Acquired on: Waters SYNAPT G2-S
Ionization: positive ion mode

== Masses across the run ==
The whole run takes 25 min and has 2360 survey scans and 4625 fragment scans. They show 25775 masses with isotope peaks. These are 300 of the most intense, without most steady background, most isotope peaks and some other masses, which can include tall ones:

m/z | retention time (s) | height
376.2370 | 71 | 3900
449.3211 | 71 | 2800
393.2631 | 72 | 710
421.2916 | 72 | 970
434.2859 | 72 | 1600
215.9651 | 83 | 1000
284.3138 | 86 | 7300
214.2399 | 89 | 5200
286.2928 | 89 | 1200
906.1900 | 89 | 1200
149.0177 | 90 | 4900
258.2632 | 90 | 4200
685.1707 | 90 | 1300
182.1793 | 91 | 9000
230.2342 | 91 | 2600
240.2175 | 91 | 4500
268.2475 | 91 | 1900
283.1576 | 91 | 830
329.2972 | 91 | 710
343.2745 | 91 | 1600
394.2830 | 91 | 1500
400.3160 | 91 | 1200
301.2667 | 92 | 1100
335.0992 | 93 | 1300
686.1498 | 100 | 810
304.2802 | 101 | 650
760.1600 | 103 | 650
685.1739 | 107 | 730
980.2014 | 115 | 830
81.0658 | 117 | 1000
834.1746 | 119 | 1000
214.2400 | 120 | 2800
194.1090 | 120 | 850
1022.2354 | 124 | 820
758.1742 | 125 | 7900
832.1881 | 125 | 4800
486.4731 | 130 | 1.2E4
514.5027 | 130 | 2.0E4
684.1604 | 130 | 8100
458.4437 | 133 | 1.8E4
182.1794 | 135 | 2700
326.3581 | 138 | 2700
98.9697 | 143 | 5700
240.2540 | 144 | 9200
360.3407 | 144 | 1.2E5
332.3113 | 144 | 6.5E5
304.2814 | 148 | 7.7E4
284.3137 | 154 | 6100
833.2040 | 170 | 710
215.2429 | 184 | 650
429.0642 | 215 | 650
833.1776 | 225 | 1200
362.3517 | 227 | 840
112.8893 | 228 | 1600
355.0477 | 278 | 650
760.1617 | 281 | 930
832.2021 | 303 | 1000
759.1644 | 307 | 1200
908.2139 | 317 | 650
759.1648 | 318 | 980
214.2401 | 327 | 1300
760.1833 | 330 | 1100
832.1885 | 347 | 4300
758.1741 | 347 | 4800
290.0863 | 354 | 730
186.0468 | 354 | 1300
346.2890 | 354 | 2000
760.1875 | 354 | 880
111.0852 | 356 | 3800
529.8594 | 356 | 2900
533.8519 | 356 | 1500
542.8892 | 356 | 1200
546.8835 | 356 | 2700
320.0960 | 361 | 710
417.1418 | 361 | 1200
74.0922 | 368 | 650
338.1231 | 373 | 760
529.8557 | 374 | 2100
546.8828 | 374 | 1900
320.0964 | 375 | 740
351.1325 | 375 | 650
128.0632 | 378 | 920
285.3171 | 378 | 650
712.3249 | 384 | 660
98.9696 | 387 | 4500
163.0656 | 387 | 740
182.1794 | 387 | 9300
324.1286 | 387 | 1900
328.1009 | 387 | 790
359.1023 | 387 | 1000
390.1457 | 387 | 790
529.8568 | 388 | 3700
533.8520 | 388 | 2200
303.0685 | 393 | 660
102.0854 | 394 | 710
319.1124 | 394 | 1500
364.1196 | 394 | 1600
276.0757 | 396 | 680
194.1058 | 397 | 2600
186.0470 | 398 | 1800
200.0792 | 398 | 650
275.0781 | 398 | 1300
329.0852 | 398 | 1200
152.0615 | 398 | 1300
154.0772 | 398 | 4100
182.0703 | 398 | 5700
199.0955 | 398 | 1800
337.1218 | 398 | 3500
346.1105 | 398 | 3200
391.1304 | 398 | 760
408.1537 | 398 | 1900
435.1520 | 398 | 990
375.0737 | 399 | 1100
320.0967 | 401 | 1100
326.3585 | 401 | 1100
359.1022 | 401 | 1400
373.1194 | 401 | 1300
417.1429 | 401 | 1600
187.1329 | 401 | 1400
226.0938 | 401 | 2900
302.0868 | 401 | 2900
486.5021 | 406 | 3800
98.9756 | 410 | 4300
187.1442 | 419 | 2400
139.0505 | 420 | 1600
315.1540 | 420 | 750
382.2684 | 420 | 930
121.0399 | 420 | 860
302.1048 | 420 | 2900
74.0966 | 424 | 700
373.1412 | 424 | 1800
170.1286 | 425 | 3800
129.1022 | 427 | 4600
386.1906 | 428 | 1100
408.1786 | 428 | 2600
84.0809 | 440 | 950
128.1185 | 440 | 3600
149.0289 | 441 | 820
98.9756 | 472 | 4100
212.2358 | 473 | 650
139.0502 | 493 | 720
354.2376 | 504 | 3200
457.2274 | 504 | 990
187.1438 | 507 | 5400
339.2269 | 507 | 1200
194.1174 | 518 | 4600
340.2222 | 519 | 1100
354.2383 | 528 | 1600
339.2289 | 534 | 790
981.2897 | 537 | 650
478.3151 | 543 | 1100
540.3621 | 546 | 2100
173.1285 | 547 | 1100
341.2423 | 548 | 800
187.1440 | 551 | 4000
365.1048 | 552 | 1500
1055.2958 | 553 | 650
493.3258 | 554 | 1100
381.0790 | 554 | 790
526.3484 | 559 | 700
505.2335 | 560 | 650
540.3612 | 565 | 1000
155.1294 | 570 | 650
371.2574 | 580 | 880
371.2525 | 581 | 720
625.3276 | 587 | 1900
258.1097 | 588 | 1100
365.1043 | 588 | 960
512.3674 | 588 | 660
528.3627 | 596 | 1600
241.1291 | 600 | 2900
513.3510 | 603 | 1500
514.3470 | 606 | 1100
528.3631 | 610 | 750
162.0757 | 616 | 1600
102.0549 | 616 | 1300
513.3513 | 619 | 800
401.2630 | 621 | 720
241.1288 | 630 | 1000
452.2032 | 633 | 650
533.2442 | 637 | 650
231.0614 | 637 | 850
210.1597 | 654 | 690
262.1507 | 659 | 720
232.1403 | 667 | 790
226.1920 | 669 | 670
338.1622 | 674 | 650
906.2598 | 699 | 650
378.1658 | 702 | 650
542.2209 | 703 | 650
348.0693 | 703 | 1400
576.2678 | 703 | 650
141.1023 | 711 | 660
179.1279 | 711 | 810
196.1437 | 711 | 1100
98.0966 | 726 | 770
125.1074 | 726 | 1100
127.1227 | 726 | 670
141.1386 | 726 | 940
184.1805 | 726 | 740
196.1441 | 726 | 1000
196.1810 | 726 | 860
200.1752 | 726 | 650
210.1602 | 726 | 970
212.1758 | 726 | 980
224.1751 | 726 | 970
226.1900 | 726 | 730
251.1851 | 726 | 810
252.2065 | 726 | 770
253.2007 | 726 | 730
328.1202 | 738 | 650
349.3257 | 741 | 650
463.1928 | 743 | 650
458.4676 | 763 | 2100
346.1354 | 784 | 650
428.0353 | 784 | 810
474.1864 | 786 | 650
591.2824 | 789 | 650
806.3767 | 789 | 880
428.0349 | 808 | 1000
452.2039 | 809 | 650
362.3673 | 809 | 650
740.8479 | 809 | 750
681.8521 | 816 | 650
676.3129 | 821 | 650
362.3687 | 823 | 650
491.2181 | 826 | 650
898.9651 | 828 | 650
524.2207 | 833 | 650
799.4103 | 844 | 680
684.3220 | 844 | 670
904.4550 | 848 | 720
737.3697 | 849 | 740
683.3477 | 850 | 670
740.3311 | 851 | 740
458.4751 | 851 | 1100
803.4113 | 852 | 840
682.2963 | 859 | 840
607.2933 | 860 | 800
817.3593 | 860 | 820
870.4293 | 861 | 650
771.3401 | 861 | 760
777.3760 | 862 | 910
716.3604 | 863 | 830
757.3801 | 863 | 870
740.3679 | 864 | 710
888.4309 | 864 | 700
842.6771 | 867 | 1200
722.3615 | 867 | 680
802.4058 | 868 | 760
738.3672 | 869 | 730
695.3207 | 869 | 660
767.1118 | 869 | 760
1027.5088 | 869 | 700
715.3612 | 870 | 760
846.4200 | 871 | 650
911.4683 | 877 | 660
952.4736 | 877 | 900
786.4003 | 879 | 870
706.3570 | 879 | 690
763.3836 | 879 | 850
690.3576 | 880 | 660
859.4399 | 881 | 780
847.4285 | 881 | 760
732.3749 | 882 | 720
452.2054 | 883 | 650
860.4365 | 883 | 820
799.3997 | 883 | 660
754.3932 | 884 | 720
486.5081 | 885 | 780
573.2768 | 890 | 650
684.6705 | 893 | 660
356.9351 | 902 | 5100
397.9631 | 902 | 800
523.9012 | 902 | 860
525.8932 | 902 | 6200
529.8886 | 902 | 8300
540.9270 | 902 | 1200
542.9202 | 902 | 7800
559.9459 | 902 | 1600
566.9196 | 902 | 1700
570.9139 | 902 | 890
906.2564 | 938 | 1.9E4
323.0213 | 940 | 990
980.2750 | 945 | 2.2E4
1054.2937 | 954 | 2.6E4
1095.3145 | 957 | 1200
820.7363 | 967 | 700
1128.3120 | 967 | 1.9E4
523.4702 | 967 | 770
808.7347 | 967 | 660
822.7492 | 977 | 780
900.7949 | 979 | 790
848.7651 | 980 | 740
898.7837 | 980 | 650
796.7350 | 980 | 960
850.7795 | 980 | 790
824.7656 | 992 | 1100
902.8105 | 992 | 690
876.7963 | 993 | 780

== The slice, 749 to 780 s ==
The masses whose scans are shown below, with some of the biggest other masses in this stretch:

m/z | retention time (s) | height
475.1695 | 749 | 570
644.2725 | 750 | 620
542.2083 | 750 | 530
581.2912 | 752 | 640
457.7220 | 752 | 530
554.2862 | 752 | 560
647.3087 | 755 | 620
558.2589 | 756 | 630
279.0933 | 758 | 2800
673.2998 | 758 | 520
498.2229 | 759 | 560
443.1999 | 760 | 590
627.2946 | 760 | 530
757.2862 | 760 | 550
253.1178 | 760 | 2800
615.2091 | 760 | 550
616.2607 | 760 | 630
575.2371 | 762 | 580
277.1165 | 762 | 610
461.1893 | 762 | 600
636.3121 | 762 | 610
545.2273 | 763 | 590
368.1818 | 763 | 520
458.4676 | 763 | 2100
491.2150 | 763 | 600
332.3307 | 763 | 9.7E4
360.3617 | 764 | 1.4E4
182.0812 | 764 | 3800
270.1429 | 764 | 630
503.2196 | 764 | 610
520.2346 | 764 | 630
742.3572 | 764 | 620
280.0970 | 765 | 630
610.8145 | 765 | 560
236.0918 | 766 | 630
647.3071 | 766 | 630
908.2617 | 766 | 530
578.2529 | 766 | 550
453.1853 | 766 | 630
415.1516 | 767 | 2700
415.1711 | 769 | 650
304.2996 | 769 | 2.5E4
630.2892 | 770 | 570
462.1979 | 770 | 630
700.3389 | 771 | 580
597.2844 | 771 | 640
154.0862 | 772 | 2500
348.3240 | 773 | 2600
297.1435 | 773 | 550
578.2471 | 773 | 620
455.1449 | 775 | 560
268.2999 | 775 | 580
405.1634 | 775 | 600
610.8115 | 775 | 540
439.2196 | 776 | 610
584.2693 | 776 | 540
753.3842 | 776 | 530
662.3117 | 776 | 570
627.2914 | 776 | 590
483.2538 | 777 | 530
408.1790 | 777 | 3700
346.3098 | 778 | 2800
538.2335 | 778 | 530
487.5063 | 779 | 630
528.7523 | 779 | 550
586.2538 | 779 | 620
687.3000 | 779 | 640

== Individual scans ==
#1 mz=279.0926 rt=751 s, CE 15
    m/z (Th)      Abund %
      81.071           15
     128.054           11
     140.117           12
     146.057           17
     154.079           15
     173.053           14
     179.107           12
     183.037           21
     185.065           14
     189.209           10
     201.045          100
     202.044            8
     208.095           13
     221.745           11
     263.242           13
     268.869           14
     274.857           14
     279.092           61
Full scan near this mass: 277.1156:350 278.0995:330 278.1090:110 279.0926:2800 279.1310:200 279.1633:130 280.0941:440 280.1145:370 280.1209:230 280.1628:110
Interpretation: Tentatively Triphenylphosphine oxide, O=P(c1ccccc1)(c1ccccc1)c1ccccc1 (C18H15OP, [M+H]+).

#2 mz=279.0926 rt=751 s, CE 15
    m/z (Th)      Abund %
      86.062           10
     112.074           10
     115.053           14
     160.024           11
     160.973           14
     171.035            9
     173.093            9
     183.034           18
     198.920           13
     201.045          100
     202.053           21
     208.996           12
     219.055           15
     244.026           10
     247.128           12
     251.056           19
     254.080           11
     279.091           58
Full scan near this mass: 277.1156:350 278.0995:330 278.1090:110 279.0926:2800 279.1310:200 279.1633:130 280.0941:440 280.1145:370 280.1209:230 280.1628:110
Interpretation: Tentatively Triphenylphosphine oxide, O=P(c1ccccc1)(c1ccccc1)c1ccccc1 (C18H15OP, [M+H]+).

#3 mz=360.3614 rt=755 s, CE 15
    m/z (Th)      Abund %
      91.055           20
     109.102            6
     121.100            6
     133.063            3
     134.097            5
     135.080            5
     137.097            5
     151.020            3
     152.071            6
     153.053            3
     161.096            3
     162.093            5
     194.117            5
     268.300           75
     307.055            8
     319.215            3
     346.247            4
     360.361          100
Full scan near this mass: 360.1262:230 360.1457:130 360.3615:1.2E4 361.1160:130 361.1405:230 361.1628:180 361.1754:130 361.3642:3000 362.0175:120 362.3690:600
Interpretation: Assigned ions: 268.300 C18H38N+, 91.055 C7H7+. [M]+ of C25H46N; a weak lead is Cetalkonium, CCCCCCCCCCCCCCCC[N+](C)(C)Cc1ccccc1 or something close to it. Estimated probability 0.62.

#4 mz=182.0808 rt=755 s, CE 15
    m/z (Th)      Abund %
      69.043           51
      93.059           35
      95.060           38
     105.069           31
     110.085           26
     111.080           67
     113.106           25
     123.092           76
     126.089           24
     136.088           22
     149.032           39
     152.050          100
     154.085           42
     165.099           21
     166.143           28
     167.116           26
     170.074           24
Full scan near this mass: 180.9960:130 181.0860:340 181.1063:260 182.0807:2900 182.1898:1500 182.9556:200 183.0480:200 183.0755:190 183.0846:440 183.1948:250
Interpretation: Best ion formula, uncertain: C9H12NO3+. This scan alone may not settle the call. Some main peaks are unassigned, so the spectrum may be mixed.

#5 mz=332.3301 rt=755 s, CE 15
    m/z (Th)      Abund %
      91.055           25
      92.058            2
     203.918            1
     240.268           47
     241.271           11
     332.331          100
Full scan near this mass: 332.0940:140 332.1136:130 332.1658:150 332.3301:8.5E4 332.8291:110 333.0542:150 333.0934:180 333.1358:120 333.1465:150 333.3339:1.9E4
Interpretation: Benzyl-dimethyl-tetradecylammonium, CCCCCCCCCCCCCC[N+](C)(C)Cc1ccccc1 or a close isomer (C23H42N, [M]+). This scan alone may not settle the call. Estimated probability 0.90.

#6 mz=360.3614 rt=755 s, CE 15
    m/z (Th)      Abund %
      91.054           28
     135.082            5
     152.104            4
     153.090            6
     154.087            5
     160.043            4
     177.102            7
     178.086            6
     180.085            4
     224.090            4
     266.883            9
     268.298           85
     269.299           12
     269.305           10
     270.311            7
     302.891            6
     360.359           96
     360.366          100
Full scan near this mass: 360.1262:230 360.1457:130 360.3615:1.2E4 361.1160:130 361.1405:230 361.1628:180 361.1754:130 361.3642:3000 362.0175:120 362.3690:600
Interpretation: [M]+ of C25H46N; a weak lead is Cetalkonium, CCCCCCCCCCCCCCCC[N+](C)(C)Cc1ccccc1 or something close to it. Estimated probability 0.62.

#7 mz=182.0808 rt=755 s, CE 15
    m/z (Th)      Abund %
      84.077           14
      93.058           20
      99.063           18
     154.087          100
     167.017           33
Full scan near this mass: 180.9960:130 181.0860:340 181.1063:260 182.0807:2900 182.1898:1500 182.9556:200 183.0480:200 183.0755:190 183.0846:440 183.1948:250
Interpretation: Best ion formula, uncertain: C9H12NO3+. Estimated probability 0.89.
Structure candidates for C9H11NO3 [M+H]+, most likely first: Cc1c(CC=O)[nH]c(=O)c(C)c1O (8%) | 5-methoxy-1H-azonine-2,9-diol, COc1cccc(O)[nH]c(O)cc1 (5%) | CCN(C)C1=CC(=O)C=C(O)C1=O (5%) | none of these (82%)

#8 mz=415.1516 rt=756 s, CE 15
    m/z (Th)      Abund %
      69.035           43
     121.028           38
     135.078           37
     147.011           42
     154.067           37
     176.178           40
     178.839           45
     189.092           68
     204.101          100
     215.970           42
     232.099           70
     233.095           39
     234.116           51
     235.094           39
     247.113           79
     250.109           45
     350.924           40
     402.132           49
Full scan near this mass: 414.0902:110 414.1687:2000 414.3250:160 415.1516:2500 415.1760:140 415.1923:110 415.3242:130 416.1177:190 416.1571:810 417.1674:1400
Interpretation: Formula candidates: C18H27N2O7S+ 0.15.

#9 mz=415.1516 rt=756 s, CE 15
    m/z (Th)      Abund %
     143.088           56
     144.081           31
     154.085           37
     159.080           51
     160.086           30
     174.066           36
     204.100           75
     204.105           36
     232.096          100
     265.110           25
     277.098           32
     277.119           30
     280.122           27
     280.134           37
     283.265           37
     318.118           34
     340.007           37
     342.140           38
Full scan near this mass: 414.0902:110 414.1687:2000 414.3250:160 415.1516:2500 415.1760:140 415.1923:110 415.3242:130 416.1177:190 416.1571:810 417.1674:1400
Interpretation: Low-mass fragments fit 144.081 C10H10N+.

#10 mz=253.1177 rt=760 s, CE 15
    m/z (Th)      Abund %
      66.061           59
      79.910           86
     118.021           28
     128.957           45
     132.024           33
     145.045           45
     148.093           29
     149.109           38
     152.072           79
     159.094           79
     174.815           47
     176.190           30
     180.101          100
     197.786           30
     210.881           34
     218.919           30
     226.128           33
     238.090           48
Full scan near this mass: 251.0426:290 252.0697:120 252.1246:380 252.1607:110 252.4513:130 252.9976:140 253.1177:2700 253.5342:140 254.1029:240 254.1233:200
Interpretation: Not annotated.

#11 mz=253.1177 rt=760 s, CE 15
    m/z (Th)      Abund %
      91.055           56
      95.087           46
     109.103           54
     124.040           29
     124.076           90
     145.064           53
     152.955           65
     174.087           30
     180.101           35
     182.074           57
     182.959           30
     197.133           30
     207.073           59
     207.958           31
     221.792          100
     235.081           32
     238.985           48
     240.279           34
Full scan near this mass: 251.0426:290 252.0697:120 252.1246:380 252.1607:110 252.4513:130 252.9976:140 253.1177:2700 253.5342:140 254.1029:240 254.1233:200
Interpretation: Neutral losses: C2H6O to 207.073, C5H7NO3 to 124.076.

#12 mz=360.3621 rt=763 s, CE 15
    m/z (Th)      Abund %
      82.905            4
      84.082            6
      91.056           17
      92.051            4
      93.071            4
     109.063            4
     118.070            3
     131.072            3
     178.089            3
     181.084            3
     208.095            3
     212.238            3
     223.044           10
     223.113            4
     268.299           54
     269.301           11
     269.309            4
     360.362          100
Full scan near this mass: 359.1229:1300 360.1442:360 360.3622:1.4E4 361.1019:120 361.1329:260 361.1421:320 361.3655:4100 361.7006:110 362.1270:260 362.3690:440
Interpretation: Peaks explained: 268.299 C18H38N+, 212.238 C14H30N+, 93.071 C7H9+, 92.051 C6H6N+, 84.082 C5H10N+. [M]+ of C25H46N; a weak lead is Cetalkonium, CCCCCCCCCCCCCCCC[N+](C)(C)Cc1ccccc1 or something close to it. Estimated probability 0.62.

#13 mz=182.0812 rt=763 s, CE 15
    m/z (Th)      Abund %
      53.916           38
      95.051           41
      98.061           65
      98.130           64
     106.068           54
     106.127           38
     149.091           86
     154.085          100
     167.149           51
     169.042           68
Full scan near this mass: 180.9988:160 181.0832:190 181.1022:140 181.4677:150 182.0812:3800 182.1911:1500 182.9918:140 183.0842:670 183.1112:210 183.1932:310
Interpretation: Best ion formula, uncertain: C9H12NO3+. This scan alone may not settle the call. Some main peaks are unassigned, so the spectrum may be mixed.

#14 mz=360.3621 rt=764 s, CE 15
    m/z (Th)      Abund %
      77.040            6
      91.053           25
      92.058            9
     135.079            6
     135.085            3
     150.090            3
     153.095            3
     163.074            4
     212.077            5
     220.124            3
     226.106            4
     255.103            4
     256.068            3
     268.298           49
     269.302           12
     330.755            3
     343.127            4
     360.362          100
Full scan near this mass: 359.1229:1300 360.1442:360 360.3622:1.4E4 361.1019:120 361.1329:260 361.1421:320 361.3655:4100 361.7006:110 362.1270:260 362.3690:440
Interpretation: [M]+ of C25H46N; a weak lead is Cetalkonium, CCCCCCCCCCCCCCCC[N+](C)(C)Cc1ccccc1 or something close to it. Estimated probability 0.62. Likely class: Benzene and substituted derivatives.

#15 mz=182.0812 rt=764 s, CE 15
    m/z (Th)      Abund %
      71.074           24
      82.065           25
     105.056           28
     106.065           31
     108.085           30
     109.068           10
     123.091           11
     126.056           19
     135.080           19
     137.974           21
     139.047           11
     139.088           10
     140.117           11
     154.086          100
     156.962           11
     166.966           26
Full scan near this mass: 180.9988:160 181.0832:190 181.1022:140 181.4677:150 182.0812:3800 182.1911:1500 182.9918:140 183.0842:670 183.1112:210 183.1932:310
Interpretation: Best ion formula, uncertain: C9H12NO3+. Estimated probability 0.76.

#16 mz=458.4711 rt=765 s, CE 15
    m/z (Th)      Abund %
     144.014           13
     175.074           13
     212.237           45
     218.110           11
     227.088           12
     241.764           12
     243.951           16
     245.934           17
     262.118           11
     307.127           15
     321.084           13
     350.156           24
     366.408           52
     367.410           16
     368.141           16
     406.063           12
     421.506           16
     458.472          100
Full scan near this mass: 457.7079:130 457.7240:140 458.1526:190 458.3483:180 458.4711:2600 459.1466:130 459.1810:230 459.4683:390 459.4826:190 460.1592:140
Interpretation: Likely formula C32H60N ([M]+, ion C32H60N+). Some main peaks are unassigned, so the spectrum may be mixed.

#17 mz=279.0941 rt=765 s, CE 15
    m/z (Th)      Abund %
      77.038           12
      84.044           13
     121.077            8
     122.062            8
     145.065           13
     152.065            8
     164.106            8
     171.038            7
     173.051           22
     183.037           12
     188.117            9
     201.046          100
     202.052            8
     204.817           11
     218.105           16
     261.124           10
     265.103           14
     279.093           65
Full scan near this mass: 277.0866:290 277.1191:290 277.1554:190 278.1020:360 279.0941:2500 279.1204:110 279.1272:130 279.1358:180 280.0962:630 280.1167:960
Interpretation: Tentatively Triphenylphosphine oxide, O=P(c1ccccc1)(c1ccccc1)c1ccccc1 (C18H15OP, [M+H]+). Estimated probability 0.62. Likely class: Benzene and substituted derivatives.
Structure candidates for C18H15OP [M+H]+, most likely first: Triphenylphosphine oxide, O=P(c1ccccc1)(c1ccccc1)c1ccccc1 (62%) | 2-diphenylphosphanylphenol, Oc1ccccc1P(c1ccccc1)c1ccccc1 (4%) | none of these (34%)

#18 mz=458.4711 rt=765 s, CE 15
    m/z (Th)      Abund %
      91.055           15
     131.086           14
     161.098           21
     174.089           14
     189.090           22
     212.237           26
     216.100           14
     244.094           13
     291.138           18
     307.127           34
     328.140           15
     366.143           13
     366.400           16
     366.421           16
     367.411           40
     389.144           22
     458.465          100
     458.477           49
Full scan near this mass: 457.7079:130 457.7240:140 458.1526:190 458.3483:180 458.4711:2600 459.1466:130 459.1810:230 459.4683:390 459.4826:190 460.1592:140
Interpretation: Best ion formula, uncertain: C32H60N+. This scan alone may not settle the call. Some main peaks are unassigned, so the spectrum may be mixed.

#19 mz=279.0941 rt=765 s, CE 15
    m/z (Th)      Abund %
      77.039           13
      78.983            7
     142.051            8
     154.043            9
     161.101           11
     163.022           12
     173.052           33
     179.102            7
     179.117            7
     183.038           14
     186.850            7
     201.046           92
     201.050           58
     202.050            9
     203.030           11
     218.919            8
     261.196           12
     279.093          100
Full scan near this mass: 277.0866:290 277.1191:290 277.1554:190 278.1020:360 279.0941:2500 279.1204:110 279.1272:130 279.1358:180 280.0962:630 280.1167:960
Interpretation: Tentatively Triphenylphosphine oxide, O=P(c1ccccc1)(c1ccccc1)c1ccccc1 (C18H15OP, [M+H]+).

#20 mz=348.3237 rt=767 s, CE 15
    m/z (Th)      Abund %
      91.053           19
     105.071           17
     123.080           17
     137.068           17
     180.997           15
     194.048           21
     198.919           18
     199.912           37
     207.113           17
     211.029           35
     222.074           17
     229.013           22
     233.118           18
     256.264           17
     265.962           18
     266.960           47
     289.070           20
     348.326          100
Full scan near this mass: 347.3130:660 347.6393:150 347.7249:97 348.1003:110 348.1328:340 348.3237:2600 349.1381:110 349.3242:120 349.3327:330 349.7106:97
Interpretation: Best ion formula, uncertain: C23H42NO+. This spectrum alone may not be enough to confirm it. Some main peaks are unassigned, so the spectrum may be mixed.

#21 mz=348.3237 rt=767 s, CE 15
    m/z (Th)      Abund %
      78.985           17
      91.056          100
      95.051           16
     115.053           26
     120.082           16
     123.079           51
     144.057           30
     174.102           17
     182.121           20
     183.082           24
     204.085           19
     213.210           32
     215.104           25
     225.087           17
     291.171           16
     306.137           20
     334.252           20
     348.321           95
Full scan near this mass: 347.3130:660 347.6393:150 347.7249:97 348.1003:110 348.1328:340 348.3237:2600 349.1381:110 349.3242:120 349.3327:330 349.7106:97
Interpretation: Best ion formula, uncertain: C23H42NO+. This spectrum alone may not be enough to confirm it.

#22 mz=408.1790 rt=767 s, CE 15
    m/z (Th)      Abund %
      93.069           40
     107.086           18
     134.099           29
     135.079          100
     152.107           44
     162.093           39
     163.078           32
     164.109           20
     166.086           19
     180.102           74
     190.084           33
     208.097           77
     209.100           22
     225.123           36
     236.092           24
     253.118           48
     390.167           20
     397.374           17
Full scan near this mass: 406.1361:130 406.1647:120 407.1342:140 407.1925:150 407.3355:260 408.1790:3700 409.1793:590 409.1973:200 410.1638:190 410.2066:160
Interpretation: Formula candidates: C16H30N3O7S+ 0.36. Neutral losses: H2O to 390.167. Low-mass fragments fit 107.086 C8H11+.

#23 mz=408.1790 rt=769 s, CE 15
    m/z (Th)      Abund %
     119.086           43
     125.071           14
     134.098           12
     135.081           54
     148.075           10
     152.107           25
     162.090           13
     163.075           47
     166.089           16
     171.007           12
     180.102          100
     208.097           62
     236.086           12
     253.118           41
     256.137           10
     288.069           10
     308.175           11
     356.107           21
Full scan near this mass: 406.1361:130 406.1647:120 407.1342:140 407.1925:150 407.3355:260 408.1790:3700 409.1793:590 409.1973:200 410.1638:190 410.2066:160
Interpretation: Formula candidates: C16H30N3O7S+ 0.16.

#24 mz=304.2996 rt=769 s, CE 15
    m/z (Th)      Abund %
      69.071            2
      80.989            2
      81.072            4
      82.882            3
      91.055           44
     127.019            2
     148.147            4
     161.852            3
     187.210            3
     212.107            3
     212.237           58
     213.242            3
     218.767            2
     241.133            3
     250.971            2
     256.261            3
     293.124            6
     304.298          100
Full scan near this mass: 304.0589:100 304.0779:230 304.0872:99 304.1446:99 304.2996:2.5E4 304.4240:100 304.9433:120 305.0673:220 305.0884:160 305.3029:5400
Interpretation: Composition C21H38N+; not identified further. Estimated probability 0.97. Likely class: Benzene and substituted derivatives. This scan alone may not settle the call.

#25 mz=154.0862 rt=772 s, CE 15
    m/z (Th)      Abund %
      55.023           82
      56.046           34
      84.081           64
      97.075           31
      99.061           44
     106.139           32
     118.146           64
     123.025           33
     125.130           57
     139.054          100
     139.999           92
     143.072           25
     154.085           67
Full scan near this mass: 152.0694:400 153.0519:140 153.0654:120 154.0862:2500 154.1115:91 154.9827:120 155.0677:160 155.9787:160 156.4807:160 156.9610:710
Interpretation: Low-mass fragments fit 84.081 C5H10N+. Commonly read as 84.081 (lysine or pipecolate immonium), though other structures fit.

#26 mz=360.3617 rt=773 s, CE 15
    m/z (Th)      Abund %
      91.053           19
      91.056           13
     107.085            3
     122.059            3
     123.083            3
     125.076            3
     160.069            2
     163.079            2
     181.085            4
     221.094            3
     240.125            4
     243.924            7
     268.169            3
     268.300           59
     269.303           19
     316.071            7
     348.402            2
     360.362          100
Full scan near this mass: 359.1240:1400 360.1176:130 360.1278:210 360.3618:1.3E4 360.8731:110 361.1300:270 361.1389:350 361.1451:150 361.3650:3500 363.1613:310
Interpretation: [M]+ of C25H46N; a weak lead is Cetalkonium, CCCCCCCCCCCCCCCC[N+](C)(C)Cc1ccccc1 or something close to it. Estimated probability 0.62. Likely class: Benzene and substituted derivatives.

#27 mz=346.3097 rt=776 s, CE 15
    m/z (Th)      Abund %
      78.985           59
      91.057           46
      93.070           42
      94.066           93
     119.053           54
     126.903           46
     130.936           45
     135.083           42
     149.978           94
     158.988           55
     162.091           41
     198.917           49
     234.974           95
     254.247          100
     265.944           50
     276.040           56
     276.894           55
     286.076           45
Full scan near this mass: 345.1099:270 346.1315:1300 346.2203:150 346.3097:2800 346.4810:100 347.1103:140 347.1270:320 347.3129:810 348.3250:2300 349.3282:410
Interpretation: Low-mass fragments fit 94.066 C6H8N+, 93.070 C7H9+.

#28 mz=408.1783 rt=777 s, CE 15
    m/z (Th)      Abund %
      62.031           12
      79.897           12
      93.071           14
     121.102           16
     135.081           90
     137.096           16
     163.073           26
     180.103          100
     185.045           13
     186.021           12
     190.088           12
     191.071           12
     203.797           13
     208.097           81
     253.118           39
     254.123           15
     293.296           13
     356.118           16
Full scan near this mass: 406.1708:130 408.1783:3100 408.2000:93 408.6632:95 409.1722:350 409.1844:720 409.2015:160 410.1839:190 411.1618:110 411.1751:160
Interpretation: Low-mass fragments fit 121.102 C9H13+, 93.071 C7H9+.

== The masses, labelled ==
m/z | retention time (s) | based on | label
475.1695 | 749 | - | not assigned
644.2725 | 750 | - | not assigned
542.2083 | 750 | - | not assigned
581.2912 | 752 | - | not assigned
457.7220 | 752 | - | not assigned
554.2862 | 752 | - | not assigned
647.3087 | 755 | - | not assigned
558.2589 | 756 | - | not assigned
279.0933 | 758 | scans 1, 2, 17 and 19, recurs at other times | tentatively Triphenylphosphine oxide, C18H15OP [M+H]+, usually a lab contaminant (perhaps background, or a peak's tail)
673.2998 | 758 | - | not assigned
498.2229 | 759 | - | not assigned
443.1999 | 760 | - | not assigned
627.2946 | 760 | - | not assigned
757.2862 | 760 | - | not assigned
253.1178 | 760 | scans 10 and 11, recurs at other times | not assigned (perhaps background, or a peak's tail)
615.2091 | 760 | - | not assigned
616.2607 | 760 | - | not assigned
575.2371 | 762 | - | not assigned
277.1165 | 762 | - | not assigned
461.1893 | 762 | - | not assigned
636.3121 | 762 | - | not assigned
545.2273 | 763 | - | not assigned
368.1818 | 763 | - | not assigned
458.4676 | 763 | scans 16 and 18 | probably C32H60N [M]+ (the spectrum may be mixed)
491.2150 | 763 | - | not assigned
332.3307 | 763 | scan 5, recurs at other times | likely Benzyl-dimethyl-tetradecylammonium or an isomer, C23H42N [M]+, usually a lab contaminant (perhaps background, or a peak's tail)
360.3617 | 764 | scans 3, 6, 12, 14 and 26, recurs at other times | tentatively Cetalkonium or an isomer, C25H46N [M]+, usually a lab contaminant (perhaps background, or a peak's tail)
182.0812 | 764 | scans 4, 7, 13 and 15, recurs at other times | tentatively C9H12NO3+ (the spectrum may be mixed) (perhaps background, or a peak's tail)
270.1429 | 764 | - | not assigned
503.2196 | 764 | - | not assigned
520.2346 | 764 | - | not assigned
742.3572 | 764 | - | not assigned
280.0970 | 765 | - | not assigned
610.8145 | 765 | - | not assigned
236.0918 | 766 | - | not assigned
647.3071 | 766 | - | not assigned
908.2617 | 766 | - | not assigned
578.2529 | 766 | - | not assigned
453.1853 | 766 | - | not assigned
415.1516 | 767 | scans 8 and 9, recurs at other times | not assigned (perhaps background, or a peak's tail)
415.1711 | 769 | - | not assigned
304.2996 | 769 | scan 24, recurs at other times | probably C21H38N+ (perhaps background, or a peak's tail)
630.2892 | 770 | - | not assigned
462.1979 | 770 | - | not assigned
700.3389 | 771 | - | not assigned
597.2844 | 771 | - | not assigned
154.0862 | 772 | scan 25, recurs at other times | not assigned (perhaps background, or a peak's tail)
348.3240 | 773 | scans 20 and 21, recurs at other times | tentatively C23H42NO+ (the spectrum may be mixed) (perhaps background, or a peak's tail)
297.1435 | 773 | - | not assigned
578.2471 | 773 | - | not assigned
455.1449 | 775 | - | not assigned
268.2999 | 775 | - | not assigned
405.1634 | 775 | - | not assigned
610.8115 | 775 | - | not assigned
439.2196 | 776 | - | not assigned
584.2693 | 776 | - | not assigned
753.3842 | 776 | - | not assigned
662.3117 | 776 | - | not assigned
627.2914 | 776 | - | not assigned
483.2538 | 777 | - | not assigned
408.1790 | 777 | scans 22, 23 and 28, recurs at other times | not assigned (perhaps background, or a peak's tail)
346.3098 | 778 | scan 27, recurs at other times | not assigned (perhaps background, or a peak's tail)
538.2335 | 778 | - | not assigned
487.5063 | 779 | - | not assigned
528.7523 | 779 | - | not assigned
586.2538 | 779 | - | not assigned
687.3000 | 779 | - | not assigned